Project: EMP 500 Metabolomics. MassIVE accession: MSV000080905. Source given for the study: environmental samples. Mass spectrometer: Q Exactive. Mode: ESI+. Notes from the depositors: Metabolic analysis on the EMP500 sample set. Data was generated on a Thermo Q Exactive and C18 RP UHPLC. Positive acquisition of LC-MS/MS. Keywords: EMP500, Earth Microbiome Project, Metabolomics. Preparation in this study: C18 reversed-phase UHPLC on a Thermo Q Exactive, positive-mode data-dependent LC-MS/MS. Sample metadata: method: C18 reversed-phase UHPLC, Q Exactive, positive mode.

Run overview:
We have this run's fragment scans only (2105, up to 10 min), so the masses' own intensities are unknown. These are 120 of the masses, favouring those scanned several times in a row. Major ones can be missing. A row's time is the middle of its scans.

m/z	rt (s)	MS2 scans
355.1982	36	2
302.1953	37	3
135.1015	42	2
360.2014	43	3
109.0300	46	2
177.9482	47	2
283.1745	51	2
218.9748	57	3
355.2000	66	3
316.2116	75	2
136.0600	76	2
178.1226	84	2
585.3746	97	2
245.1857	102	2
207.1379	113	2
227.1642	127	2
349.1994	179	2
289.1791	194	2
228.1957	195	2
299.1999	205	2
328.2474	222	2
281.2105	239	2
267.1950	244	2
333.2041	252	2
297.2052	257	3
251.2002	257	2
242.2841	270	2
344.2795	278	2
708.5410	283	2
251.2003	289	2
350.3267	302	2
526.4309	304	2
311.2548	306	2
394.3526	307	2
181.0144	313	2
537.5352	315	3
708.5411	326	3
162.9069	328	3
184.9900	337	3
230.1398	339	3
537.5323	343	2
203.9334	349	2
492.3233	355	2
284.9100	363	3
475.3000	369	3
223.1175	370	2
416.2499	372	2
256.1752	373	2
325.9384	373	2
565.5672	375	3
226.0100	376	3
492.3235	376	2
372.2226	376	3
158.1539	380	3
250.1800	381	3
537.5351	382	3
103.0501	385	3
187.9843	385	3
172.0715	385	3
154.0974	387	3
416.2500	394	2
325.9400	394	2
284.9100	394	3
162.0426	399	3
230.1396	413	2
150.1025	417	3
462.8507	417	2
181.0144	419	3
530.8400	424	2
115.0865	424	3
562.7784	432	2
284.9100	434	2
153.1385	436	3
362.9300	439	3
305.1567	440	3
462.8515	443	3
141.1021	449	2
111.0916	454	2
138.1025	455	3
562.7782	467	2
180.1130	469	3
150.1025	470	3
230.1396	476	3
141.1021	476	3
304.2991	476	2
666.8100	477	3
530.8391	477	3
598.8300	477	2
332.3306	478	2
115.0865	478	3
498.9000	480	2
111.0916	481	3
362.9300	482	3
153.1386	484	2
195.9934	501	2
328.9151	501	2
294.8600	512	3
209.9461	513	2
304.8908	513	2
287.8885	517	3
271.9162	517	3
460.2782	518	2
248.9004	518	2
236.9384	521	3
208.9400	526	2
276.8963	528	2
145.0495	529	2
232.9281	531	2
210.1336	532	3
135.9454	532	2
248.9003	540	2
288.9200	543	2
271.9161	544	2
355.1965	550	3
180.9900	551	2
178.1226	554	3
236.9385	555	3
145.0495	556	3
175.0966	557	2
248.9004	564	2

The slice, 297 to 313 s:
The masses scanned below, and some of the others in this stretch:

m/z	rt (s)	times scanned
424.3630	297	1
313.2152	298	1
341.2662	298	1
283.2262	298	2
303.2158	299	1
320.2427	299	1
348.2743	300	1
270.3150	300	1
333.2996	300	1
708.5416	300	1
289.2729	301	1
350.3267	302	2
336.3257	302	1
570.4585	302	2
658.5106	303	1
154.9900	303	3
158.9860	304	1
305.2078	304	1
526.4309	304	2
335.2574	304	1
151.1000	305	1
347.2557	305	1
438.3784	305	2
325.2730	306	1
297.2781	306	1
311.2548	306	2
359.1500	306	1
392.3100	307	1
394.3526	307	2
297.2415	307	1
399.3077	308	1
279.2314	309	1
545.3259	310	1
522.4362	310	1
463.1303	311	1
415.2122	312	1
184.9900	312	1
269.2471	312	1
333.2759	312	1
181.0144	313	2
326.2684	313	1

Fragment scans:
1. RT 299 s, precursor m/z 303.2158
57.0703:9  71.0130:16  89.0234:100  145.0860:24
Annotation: [M+H]+ of C16H30O5; best candidate, uncertain: dibutyl 2-butoxybutanedioate, CCCCOC(=O)CC(OCCCC)C(=O)OCCCC.
Peak assignments:
- m/z 57.0703 C4H9+
- m/z 71.0130 C3H3O2+
- m/z 89.0234 C3H5O3+
- m/z 145.0860 C7H13O3+
Ranked candidates for C16H30O5 [M+H]+:
- dibutyl 2-butoxybutanedioate, CCCCOC(=O)CC(OCCCC)C(=O)OCCCC: 0.60
- bis(2-methylpropyl) 2-(2-methylpropoxy)butanedioate, CC(C)COC(=O)CC(OCC(C)C)C(=O)OCC(C)C: 0.09
- none of these: 0.31

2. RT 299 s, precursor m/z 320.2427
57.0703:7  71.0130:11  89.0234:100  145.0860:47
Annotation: Comes out with scan 1, and the two masses fit one molecule, C16H30O5, as [M+H]+ there and [M+NH4]+ here. So this ion is probably C16H34NO5+.
Peak assignments:
- m/z 57.0703 C4H9+
- m/z 71.0130 C3H3O2+
- m/z 89.0234 C3H5O3+
- m/z 145.0860 C7H13O3+

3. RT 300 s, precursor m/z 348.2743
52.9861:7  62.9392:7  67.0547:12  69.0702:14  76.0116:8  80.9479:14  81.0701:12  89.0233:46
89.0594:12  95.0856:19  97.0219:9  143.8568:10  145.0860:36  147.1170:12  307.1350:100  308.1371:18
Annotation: Ion C18H38NO5+, likely [M+NH4]+ of C18H34O5; structure open. This scan alone may not settle the call.
Peak assignments:
- m/z 67.0547 C5H7+
- m/z 69.0702 C5H9+
- m/z 81.0701 C6H9+
- m/z 89.0233 C3H5O3+
- m/z 95.0856 C7H11+
- m/z 145.0860 C7H13O3+
- m/z 147.1170 C11H15+

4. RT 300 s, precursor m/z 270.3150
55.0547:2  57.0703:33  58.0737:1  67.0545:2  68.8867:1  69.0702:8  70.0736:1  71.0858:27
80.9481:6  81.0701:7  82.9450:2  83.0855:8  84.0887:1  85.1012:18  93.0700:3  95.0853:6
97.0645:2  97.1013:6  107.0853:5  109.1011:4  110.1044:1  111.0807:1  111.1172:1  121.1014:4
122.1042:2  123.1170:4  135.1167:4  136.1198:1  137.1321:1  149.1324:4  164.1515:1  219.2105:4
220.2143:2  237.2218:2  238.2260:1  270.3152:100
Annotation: Ion formula C18H40N+; adduct and structure open. This scan alone may not settle the call.
Peak assignments:
- m/z 55.0547 C4H7+
- m/z 57.0703 C4H9+
- m/z 69.0702 C5H9+
- m/z 71.0858 C5H11+
- m/z 83.0855 C6H11+
- m/z 85.1012 C6H13+
- m/z 97.1013 C7H13+
- m/z 270.3152 precursor

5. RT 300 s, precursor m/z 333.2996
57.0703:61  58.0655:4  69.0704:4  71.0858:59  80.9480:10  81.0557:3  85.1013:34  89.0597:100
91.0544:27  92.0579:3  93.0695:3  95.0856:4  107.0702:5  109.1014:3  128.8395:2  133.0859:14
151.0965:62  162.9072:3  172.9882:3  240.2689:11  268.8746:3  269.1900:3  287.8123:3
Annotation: [M+H]+ of C19H40O4; a weak lead is 2-[2-(2-tridecoxyethoxy)ethoxy]ethanol, CCCCCCCCCCCCCOCCOCCOCCO or something close to it. Likely class: Organooxygen compounds.
Peak assignments:
- m/z 57.0703 C4H9+
- m/z 71.0858 C5H11+
- m/z 85.1013 C6H13+
- m/z 91.0544 C7H7+
- m/z 95.0856 C7H11+
- m/z 107.0702 C4H11O3+
- m/z 151.0965 C6H15O4+

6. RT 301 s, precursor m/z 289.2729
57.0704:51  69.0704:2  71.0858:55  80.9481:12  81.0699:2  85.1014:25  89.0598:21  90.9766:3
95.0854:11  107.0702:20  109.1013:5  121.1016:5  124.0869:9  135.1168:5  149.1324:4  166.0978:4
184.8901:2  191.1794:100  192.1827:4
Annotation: Ion C17H37O3+, likely [M+H]+ of C17H36O3; structure open. Likely class: Organooxygen compounds.
Peak assignments:
- m/z 57.0704 C4H9+
- m/z 71.0858 C5H11+
- m/z 85.1014 C6H13+
- m/z 95.0854 C7H11+
- m/z 107.0702 C4H11O3+
- m/z 109.1013 C8H13+
- m/z 121.1016 C9H13+
- m/z 135.1168 C10H15+
- m/z 149.1324 C11H17+
- m/z 191.1794 C14H23+
Ranked candidates for C17H36O3 [M+H]+:
- 2-(2-tridecoxyethoxy)ethanol, CCCCCCCCCCCCCOCCOCCO: 0.39
- none of these: 0.61

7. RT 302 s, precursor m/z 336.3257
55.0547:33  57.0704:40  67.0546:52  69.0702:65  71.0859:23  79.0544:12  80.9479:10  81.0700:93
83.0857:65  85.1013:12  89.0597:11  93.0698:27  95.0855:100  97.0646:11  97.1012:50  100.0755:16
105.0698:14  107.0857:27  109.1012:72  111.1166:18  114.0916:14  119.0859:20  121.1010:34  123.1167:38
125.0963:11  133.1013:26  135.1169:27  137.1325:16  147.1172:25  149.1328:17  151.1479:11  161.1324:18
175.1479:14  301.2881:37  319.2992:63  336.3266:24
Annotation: Tentatively the lipid FA 22:2 amide (C22H41NO, [M+H]+).
Peak assignments:
- m/z 55.0547 C4H7+
- m/z 57.0704 C4H9+
- m/z 67.0546 C5H7+
- m/z 69.0702 C5H9+
- m/z 71.0859 C5H11+
- m/z 79.0544 C6H7+
- m/z 81.0700 C6H9+
- m/z 83.0857 C6H11+
- m/z 85.1013 C6H13+
- m/z 93.0698 C7H9+
- m/z 95.0855 C7H11+
- m/z 97.0646 C6H9O+
- m/z 97.1012 C7H13+
- m/z 100.0755 C5H10NO+
- m/z 105.0698 C8H9+
- m/z 107.0857 C8H11+
- m/z 109.1012 C8H13+
- m/z 111.1166 C8H15+
- m/z 114.0916 C6H12NO+
- m/z 119.0859 C9H11+
- m/z 121.1010 C9H13+
- m/z 123.1167 C9H15+
- m/z 125.0963 C8H13O+
- m/z 133.1013 C10H13+
- m/z 135.1169 C10H15+
- m/z 137.1325 C10H17+
- m/z 147.1172 C11H15+
- m/z 149.1328 C11H17+
- m/z 151.1479 C11H19+
- m/z 161.1324 C12H17+
- m/z 175.1479 C13H19+
- m/z 301.2881 C22H37+ (H2O + NH3 lost)
- m/z 319.2992 C22H39O+ (NH3 lost)
- m/z 336.3266 precursor

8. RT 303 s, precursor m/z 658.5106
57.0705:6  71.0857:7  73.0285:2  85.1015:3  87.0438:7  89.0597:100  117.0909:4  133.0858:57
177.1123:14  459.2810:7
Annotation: Ion C33H72NO11+, likely [M+NH4]+ of C33H68O11; structure open. Likely class: Organooxygen compounds.
Peak assignments:
- m/z 57.0705 C4H9+
- m/z 71.0857 C5H11+
- m/z 87.0438 C4H7O2+
- m/z 89.0597 C4H9O2+
- m/z 133.0858 C6H13O3+
- m/z 177.1123 C8H17O4+
- m/z 459.2810 C20H43O11+
Ranked candidates for C33H68O11 [M+NH4]+:
- C13-Alcohol-10-ethoxylate, CCCCCCCCCCCCCOCCOCCOCCOCCOCCOCCOCCOCCOCCOCCO: 0.23
- CCCCCCCCCCCC(C)OCCOCCOCCOCCOCCOCCOCCOCCOCCOCCO: 0.20
- CC(C)CCCCCCCCCCOCCOCCOCCOCCOCCOCCOCCOCCOCCOCCO: 0.05
- none of these: 0.52

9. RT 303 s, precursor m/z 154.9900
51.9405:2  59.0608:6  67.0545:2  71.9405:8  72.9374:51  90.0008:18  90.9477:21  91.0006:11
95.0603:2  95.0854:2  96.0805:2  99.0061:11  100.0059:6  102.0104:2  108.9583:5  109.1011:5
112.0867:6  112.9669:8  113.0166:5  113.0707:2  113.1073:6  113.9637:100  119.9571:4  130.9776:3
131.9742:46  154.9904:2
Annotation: Likely inorganic or metal-containing ion.

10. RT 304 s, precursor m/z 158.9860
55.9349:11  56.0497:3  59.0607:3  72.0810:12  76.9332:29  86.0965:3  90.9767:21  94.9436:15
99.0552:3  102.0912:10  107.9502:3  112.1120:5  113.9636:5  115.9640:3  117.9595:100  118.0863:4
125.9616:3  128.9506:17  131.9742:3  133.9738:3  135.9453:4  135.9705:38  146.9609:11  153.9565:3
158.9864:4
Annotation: Likely inorganic or metal-containing ion.

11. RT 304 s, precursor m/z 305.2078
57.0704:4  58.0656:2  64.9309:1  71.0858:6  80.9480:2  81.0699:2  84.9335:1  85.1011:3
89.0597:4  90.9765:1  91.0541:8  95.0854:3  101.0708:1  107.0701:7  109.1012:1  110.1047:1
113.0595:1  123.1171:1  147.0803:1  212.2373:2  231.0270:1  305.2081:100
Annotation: Ion C17H30NaO3+, likely [M+Na]+ of C17H30O3; structure open. This ion alone may not settle the call.
Peak assignments:
- m/z 57.0704 C4H9+
- m/z 71.0858 C5H11+
- m/z 81.0699 C6H9+
- m/z 85.1011 C6H13+
- m/z 91.0541 C7H7+
- m/z 95.0854 C7H11+
- m/z 107.0701 C4H11O3+
- m/z 109.1012 C8H13+
- m/z 113.0595 C6H9O2+
- m/z 123.1171 C9H15+
- m/z 147.0803 C10H11O+
- m/z 305.2081 precursor

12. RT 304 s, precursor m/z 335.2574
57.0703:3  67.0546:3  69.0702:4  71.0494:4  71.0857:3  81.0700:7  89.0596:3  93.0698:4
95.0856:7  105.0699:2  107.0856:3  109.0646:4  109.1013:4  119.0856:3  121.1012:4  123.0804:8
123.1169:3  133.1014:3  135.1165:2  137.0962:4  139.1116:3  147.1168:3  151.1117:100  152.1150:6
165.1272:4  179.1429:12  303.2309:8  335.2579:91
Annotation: Ion C21H35O3+, likely [M+H]+ of C21H34O3; structure open.
Peak assignments:
- m/z 71.0494 C4H7O+
- m/z 81.0700 C6H9+
- m/z 95.0856 C7H11+
- m/z 121.1012 C9H13+
- m/z 123.0804 C8H11O+
- m/z 137.0962 C9H13O+
- m/z 151.1117 C10H15O+
- m/z 165.1272 C11H17O+
- m/z 179.1429 C12H19O+
- m/z 303.2309 C20H31O2+ (CH4O lost)
- m/z 335.2579 precursor
Ranked candidates for C21H34O3 [M+H]+:
- CCCc1oc(C=CCCCCCCCCC(=O)OC)c(C)c1C (in silico): 0.16
- COC(=O)CC(C)CCC1(C)C2=C(CCC1C)C(C)(C)C(=O)CC2: 0.03
- none of these: 0.81

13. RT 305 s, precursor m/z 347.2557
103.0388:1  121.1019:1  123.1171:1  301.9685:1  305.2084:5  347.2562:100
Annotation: Ion formula probably C20H36NaO3+. Likely class: Prenol lipids.
Peak assignments:
- m/z 103.0388 C4H7O3+
- m/z 121.1019 C9H13+
- m/z 123.1171 C9H15+
- m/z 305.2084 C17H30NaO3+ (C3H6 lost)
- m/z 347.2562 precursor
Ranked candidates for C20H36O3 [M+Na]+:
- CCOC(C)(C)CCCC(C)CC=CC(C)=CC(=O)OC(C)C: 0.13
- propan-2-yl 12-methoxy-3,7,12-trimethyltrideca-2,4-dienoate, COC(C)(C)CCCCC(C)CC=CC(C)=CC(=O)OC(C)C (in silico): 0.12
- 7-Labdene-13,14,15-triol, CC1=CCC2C(C)(C)CCCC2(C)C1CCC(C)(O)C(O)CO: 0.03
- none of these: 0.72

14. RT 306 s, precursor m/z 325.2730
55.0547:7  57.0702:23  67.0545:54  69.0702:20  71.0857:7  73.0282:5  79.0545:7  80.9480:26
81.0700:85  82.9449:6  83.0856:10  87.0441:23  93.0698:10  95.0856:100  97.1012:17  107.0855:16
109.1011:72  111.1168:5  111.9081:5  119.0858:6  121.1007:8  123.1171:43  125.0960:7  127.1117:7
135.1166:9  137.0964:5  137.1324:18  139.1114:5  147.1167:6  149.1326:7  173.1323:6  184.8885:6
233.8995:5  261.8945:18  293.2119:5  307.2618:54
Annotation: Ion formula C20H37O3+; adduct and structure open.
Peak assignments:
- m/z 55.0547 C4H7+
- m/z 57.0702 C4H9+
- m/z 67.0545 C5H7+
- m/z 69.0702 C5H9+
- m/z 71.0857 C5H11+
- m/z 73.0282 C3H5O2+
- m/z 79.0545 C6H7+
- m/z 81.0700 C6H9+
- m/z 83.0856 C6H11+
- m/z 87.0441 C4H7O2+
- m/z 93.0698 C7H9+
- m/z 95.0856 C7H11+
- m/z 97.1012 C7H13+
- m/z 107.0855 C8H11+
- m/z 109.1011 C8H13+
- m/z 111.1168 C8H15+
- m/z 119.0858 C9H11+
- m/z 121.1007 C9H13+
- m/z 123.1171 C9H15+
- m/z 125.0960 C8H13O+
- m/z 127.1117 C8H15O+
- m/z 135.1166 C10H15+
- m/z 137.0964 C9H13O+
- m/z 137.1324 C10H17+
- m/z 139.1114 C9H15O+
- m/z 147.1167 C11H15+
- m/z 149.1326 C11H17+
- m/z 173.1323 C13H17+

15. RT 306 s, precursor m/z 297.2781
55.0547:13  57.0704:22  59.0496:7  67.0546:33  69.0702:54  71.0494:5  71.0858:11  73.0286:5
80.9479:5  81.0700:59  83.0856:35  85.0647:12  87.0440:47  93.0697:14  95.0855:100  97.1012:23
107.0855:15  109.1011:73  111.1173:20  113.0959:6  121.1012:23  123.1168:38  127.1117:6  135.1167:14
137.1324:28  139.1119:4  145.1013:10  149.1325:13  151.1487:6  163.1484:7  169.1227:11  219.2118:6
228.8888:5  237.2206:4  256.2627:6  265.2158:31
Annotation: Ion C19H37O2+, likely [M+H]+ of C19H36O2; structure open.
Peak assignments:
- m/z 55.0547 C4H7+
- m/z 57.0704 C4H9+
- m/z 59.0496 C3H7O+
- m/z 67.0546 C5H7+
- m/z 69.0702 C5H9+
- m/z 71.0494 C4H7O+
- m/z 71.0858 C5H11+
- m/z 73.0286 C3H5O2+
- m/z 81.0700 C6H9+
- m/z 83.0856 C6H11+
- m/z 85.0647 C5H9O+
- m/z 87.0440 C4H7O2+
- m/z 93.0697 C7H9+
- m/z 95.0855 C7H11+
- m/z 97.1012 C7H13+
- m/z 107.0855 C8H11+
- m/z 109.1011 C8H13+
- m/z 111.1173 C8H15+
- m/z 113.0959 C7H13O+
- m/z 121.1012 C9H13+
- m/z 123.1168 C9H15+
- m/z 127.1117 C8H15O+
- m/z 135.1167 C10H15+
- m/z 137.1324 C10H17+
- m/z 139.1119 C9H15O+
- m/z 149.1325 C11H17+
- m/z 151.1487 C11H19+
- m/z 163.1484 C12H19+
- m/z 169.1227 C10H17O2+
- m/z 219.2118 C16H27+
- m/z 237.2206 C16H29O+ (C3H8O lost)

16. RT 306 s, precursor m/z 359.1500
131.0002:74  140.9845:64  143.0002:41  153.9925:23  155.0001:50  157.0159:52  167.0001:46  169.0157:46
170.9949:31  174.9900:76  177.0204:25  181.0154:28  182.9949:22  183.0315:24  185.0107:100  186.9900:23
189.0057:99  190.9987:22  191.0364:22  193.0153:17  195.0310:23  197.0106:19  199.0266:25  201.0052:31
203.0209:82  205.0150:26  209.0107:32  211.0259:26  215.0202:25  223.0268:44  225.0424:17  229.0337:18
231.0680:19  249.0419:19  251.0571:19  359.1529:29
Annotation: Likely metal adduct ion.

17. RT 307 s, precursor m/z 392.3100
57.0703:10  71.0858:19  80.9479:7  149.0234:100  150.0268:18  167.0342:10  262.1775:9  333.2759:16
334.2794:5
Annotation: Small ions: 71.0858 C5H11+, 57.0703 C4H9+.

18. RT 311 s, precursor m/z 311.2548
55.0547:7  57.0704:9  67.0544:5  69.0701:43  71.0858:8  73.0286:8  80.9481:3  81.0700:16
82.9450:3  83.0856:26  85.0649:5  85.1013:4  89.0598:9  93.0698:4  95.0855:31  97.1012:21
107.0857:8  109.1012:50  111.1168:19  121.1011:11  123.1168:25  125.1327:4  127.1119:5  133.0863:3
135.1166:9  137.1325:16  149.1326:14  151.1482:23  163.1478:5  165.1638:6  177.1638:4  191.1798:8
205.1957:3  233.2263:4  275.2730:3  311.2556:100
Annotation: Appears at about the same time as scan 6, and the two masses fit one molecule, C17H36O3, as [M+H]+ there and [M+Na]+ here. Without that clue: Small ions: 133.0863 C6H13O3+, 111.1168 C8H15+, 109.1012 C8H13+, 107.0857 C8H11+, 97.1012 C7H13+, 95.0855 C7H11+, 93.0698 C7H9+, 89.0598 C4H9O2+, 85.1013 C6H13+, 85.0649 C5H9O+, 83.0856 C6H11+, 81.0700 C6H9+, 73.0286 C3H5O2+, 71.0858 C5H11+, 69.0701 C5H9+, 67.0544 C5H7+, 57.0704 C4H9+, 55.0547 C4H7+.

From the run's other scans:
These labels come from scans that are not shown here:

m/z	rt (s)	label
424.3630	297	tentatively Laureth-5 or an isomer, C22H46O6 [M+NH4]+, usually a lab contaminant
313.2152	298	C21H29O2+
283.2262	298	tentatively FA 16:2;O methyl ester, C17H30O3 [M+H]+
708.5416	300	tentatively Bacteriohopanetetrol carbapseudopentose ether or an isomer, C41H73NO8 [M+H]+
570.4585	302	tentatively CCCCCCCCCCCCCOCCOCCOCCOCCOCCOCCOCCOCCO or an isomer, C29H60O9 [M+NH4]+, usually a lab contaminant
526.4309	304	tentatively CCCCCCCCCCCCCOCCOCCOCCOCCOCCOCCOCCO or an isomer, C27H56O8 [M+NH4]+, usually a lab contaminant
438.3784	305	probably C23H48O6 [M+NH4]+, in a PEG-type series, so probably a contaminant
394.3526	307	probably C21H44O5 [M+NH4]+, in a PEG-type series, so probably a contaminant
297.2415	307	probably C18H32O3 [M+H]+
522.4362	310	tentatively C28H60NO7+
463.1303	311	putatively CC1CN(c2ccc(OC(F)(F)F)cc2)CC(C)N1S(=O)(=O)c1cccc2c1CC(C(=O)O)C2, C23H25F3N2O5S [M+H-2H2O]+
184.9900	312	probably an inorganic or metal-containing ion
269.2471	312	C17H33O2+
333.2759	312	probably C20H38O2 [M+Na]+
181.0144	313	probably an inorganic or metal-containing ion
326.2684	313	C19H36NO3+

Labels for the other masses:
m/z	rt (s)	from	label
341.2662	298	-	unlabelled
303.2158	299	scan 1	tentatively dibutyl 2-butoxybutanedioate, C16H30O5 [M+H]+, usually a lab contaminant
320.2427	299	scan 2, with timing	probably [M+NH4]+ of the molecule that gives 303.2158 (tentatively dibutyl 2-butoxybutanedioate), usually a lab contaminant
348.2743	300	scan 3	probably C18H34O5 [M+NH4]+
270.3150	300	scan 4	probably C18H40N+
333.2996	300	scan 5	tentatively 2-[2-(2-tridecoxyethoxy)ethoxy]ethanol or an isomer, C19H40O4 [M+H]+, usually a lab contaminant
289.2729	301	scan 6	probably C17H36O3 [M+H]+
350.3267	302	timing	probably [M+NH4]+ of the molecule that gives 333.2996 (tentatively 2-[2-(2-tridecoxyethoxy)ethoxy]ethanol or an isomer), usually a lab contaminant
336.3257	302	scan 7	tentatively FA 22:2 amide, C22H41NO [M+H]+, usually a lab contaminant
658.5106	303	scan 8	probably C33H68O11 [M+NH4]+
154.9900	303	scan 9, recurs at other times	probably an inorganic or metal-containing ion (perhaps background, or a peak's tail)
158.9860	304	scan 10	probably an inorganic or metal-containing ion
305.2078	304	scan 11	probably C17H30O3 [M+Na]+
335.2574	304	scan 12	probably C21H34O3 [M+H]+
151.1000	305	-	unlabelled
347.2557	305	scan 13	tentatively C20H36NaO3+
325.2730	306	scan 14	C20H37O3+
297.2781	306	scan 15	probably C19H36O2 [M+H]+
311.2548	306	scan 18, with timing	probably [M+Na]+ of the molecule that gives 289.2729 (C17H36O3)
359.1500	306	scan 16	probably a metal adduct ion
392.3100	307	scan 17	unlabelled
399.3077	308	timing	probably [M+Na]+ of the molecule that gives 394.3526 (C21H44O5), in a PEG-type series, so probably a contaminant
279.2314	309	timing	probably [M+H-H2O]+ of the molecule that gives 297.2415 (C18H32O3)
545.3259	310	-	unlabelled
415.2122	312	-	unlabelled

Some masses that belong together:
- At 299 s, 2 masses probably come from one molecule, tentatively dibutyl 2-butoxybutanedioate (C16H30O5), usually a lab contaminant: 303.2158 [M+H]+ and 320.2427 [M+NH4]+.
- At 300 s, 2 masses probably come from one molecule, tentatively 2-[2-(2-tridecoxyethoxy)ethoxy]ethanol or an isomer (C19H40O4), usually a lab contaminant: 333.2996 [M+H]+ and 350.3267 [M+NH4]+.
- At 301 s, 2 masses probably come from one molecule, C17H36O3: 289.2729 [M+H]+ and 311.2548 [M+Na]+.
- At 307 s, 2 masses probably come from one molecule, C21H44O5, in a PEG-type series, so probably a contaminant: 394.3526 [M+NH4]+ and 399.3077 [M+Na]+.
- At 307 s, 2 masses probably come from one molecule, C18H32O3: 297.2415 [M+H]+ and 279.2314 [M+H-H2O]+.